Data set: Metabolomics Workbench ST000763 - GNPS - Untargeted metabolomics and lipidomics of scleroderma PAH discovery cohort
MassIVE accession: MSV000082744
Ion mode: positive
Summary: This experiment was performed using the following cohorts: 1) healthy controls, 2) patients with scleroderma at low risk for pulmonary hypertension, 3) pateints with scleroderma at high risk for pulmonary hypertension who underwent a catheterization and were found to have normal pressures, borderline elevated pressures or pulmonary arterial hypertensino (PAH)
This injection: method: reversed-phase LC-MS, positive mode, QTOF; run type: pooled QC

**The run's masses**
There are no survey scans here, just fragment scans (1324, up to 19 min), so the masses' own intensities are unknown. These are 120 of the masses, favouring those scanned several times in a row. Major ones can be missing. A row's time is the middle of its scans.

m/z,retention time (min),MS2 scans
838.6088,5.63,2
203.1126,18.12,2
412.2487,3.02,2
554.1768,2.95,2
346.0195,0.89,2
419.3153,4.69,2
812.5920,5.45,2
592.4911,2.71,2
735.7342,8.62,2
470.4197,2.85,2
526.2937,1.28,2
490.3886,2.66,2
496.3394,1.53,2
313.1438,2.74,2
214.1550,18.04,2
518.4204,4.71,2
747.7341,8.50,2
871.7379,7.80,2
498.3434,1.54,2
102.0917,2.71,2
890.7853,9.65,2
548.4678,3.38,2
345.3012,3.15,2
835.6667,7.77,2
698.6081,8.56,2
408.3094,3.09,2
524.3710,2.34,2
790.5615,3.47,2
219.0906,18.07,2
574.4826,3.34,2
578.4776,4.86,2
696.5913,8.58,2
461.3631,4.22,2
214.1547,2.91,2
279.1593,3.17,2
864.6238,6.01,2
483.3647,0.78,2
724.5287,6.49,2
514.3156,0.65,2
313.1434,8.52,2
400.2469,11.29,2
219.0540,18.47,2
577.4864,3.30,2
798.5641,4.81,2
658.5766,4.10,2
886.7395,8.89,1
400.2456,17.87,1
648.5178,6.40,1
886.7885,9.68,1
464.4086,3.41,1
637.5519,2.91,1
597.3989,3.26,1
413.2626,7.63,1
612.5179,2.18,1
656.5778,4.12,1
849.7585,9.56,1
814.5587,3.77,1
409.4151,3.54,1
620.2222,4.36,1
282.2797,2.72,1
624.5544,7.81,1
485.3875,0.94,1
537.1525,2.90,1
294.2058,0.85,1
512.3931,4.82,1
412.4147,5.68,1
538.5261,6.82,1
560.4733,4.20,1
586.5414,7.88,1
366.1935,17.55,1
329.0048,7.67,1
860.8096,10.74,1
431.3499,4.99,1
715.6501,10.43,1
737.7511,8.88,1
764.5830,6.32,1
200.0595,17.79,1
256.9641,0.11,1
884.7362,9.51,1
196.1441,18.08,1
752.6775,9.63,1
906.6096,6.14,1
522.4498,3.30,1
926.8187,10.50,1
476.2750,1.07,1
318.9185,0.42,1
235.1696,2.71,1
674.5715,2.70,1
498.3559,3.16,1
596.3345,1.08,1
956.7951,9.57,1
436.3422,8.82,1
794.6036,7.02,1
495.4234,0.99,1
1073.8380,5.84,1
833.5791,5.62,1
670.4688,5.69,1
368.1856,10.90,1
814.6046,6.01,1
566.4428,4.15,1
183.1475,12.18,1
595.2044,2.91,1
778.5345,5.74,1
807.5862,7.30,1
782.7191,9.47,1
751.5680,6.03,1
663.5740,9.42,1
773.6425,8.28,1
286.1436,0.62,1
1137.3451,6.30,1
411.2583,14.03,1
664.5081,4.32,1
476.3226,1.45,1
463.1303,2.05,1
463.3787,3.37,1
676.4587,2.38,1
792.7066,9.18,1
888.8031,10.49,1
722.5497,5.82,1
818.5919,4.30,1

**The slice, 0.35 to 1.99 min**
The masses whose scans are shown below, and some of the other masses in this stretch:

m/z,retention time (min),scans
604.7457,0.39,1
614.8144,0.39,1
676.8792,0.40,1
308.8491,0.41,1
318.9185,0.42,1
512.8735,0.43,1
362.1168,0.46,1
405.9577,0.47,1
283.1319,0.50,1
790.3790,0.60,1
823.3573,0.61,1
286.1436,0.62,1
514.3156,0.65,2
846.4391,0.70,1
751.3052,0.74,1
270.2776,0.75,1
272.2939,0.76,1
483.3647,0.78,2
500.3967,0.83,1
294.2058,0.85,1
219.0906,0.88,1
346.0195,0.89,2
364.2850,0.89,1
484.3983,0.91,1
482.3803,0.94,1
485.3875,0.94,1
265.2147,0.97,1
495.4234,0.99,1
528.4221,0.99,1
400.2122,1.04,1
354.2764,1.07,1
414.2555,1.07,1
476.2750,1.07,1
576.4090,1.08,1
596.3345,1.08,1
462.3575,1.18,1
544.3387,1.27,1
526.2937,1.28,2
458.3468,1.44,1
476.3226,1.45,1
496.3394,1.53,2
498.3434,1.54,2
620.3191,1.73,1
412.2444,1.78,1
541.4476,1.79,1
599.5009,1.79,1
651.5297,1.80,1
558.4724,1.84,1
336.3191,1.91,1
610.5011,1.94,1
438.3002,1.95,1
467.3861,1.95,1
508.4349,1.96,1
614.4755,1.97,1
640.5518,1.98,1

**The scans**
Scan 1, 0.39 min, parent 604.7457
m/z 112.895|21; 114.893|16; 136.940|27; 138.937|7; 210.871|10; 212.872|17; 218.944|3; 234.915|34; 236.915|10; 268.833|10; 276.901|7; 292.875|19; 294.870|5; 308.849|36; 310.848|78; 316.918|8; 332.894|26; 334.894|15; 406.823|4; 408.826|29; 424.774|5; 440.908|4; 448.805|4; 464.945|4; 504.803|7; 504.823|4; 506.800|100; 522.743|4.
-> Likely inorganic or metal-containing ion.

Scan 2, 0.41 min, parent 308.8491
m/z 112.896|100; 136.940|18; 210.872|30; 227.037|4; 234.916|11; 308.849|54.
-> Likely inorganic or metal-containing ion.

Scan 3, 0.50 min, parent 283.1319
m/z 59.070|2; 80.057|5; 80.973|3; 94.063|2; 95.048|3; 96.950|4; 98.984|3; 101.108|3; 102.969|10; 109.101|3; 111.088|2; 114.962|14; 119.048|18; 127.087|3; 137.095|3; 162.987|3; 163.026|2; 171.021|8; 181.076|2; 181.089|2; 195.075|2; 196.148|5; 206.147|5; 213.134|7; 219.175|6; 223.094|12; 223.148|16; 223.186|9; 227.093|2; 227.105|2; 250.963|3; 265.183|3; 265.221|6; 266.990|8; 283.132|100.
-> Small ions: 127.087 C6H11N2O+, 109.101 C8H13+, 101.108 C5H13N2+.

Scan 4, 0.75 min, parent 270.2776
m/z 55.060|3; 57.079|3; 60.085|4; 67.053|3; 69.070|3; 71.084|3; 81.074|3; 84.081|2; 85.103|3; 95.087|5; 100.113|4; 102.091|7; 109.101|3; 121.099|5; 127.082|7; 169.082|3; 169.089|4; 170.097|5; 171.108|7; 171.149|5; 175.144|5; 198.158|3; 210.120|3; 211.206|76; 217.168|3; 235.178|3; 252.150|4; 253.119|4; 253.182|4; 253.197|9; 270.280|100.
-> Not annotated.

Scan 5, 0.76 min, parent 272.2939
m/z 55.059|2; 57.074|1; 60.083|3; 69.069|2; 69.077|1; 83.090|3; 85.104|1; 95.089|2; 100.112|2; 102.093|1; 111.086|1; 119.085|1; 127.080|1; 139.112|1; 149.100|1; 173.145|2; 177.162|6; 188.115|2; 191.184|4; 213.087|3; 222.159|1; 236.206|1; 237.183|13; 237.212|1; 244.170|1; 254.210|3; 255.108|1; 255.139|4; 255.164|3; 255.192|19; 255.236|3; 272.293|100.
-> Small ions: 100.112 C6H14N+, 69.069 C5H9+.

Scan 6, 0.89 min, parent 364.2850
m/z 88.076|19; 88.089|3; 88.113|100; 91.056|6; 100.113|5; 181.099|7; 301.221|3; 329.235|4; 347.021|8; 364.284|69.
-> Ion formula C22H38NO3+; adduct and structure open.
Peaks: 364.284 = C22H38NO3+ precursor | 100.113 = C6H14N+ | 88.113 = C5H14N+ | 88.076 = C4H10NO+

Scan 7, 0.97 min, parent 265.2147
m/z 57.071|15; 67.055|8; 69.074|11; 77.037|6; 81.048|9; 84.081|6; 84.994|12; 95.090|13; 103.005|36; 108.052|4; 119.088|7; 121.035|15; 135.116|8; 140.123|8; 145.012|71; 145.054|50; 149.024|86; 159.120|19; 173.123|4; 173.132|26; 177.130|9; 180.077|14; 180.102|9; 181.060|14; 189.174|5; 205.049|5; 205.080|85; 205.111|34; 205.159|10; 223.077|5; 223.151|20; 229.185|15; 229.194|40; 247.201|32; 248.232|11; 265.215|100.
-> Neutral losses: 2 H2O to 229.194.

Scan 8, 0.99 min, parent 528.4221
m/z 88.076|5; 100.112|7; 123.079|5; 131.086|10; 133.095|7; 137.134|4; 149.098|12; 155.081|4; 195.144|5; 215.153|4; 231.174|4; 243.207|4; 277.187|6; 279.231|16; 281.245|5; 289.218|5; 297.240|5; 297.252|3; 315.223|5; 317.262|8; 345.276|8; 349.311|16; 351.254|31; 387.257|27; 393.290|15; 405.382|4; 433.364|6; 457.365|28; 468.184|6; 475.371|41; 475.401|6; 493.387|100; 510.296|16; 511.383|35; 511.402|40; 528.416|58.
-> Neutral losses: H2O + NH3 to 493.387. Small ions: 131.086 C10H11+, 100.112 C6H14N+, 88.076 C4H10NO+.

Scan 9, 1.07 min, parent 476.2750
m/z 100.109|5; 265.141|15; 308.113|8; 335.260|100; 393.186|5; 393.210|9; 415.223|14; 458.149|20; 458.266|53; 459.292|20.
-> LPE 18:3, C23H42NO7P, [M+H]+; lysophosphatidylethanolamine by its class-specific fragments.
Peaks: 458.266 = C23H41NO6P+ loss of H2O | 415.223 = C21H36O6P+ loss of C2H7NO | 335.260 = C21H35O3+

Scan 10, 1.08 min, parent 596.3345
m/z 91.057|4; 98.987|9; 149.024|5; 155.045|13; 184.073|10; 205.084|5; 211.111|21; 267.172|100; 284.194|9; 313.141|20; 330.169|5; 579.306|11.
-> Neutral losses: NH3 to 579.306. Small ions: 155.045 C6H7N2O3+.

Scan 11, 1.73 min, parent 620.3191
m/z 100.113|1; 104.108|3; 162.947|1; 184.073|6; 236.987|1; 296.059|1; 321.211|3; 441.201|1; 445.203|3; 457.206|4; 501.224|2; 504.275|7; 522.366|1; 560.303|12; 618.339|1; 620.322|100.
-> Small ions: 104.108 C5H14NO+, 100.113 C6H14N+.

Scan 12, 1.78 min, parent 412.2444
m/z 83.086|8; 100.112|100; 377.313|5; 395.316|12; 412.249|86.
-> Small ions: 100.112 C6H14N+, 83.086 C6H11+. Candidate ion formulas, none certain: C20H34N3O6+ 0.13.

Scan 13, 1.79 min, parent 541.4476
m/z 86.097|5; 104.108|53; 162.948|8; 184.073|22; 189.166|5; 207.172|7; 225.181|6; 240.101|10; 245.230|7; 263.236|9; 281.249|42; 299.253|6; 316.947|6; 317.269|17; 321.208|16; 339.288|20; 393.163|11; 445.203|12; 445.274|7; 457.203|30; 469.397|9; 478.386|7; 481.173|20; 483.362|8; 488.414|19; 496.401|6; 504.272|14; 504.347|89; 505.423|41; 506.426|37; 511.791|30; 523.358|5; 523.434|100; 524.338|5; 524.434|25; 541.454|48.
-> Tentative composition C32H61O6+.

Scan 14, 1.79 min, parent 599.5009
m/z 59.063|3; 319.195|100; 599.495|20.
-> Tentative composition C34H67N2O6+. This ion alone may not settle the call.

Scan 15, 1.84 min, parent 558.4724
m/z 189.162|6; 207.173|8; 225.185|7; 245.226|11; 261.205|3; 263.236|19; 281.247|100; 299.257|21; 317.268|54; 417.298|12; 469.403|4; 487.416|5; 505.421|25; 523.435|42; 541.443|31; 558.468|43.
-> Tentative composition C32H64NO6+.
Peaks: 558.468 = C32H64NO6+ precursor | 523.435 = C32H59O5+ loss of H2O + NH3 | 487.416 = C32H55O3+ | 317.268 = C18H37O4+ | 299.257 = C18H35O3+ | 281.247 = C18H33O2+ | 263.236 = C18H31O+ | 245.226 = C18H29+ | 225.185 = C14H25O2+ | 207.173 = C14H23O+

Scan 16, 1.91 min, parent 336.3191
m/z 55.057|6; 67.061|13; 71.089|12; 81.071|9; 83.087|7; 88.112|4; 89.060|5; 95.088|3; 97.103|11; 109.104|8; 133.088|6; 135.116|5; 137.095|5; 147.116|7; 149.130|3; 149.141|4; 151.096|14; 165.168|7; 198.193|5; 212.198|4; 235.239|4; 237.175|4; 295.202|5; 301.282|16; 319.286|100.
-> Neutral losses: H2O + NH3 to 301.282. Small ions: 89.060 C4H9O2+, 81.071 C6H9+.

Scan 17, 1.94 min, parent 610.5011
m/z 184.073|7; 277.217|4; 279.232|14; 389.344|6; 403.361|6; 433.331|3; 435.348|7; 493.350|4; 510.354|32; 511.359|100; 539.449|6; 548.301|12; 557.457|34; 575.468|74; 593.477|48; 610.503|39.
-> Likely formula C36H64O6 ([M+NH4]+, ion C36H68NO6+).
Peaks: 610.503 = C36H68NO6+ precursor | 593.477 = C36H65O6+ loss of NH3 | 575.468 = C36H63O5+ loss of H2O + NH3 | 557.457 = C36H61O4+ loss of 2 H2O + NH3 | 539.449 = C36H59O3+ | 435.348 = C27H47O4+ | 389.344 = C26H45O2+ | 279.232 = C18H31O2+

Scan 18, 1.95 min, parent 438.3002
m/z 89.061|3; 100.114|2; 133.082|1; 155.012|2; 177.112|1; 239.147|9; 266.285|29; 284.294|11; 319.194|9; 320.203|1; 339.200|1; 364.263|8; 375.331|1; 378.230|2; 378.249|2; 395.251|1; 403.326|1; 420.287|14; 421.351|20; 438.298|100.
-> Probably LPE O-16:1, C21H44NO6P, as [M+H]+. This scan alone may not settle the call.
Peaks: 438.298 = C21H45NO6P+ precursor | 420.287 = C21H43NO5P+ loss of H2O | 364.263 = C18H39NO4P+ loss of C3H6O2 | 284.294 = C18H38NO+ | 266.285 = C18H36N+ | 155.012 = C3H8O5P+

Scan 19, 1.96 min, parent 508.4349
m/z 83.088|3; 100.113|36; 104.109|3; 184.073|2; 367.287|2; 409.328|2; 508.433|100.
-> Small ions: 100.113 C6H14N+. Candidate ion formulas, none certain: C31H58NO4+ 0.19.

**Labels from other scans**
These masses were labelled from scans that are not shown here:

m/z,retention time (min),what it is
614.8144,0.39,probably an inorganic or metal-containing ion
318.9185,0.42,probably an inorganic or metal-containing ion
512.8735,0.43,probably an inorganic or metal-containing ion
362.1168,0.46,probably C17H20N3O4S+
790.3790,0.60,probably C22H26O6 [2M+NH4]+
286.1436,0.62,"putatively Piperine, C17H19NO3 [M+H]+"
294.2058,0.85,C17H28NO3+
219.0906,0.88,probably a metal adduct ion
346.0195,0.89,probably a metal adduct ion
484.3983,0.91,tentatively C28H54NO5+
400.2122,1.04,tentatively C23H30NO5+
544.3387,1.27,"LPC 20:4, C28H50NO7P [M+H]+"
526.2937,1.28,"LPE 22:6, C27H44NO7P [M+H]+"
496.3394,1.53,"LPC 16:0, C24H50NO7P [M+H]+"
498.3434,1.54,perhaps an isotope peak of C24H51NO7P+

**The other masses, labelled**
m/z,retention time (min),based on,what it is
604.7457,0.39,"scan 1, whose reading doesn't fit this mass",no label
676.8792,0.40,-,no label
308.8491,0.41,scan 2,probably an inorganic or metal-containing ion
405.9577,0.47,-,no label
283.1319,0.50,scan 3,no label
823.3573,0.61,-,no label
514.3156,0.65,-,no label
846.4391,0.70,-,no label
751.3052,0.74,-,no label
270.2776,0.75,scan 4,no label
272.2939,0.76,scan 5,no label
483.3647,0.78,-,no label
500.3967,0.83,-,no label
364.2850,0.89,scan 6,C22H38NO3+
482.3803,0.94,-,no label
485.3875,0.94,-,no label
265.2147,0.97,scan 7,no label
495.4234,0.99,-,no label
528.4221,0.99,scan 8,no label
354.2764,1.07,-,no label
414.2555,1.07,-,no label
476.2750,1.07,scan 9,"LPE 18:3, C23H42NO7P [M+H]+"
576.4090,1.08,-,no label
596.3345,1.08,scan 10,no label
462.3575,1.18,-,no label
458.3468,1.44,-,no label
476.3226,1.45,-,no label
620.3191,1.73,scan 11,no label
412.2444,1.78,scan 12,no label
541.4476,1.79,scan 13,tentatively C32H61O6+
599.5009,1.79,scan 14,tentatively C34H67N2O6+
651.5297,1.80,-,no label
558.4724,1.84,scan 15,tentatively C32H64NO6+
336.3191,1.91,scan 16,no label
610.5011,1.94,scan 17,probably C36H64O6 [M+NH4]+
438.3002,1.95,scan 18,"likely LPE O-16:1, C21H44NO6P [M+H]+"
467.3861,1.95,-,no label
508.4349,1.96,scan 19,no label
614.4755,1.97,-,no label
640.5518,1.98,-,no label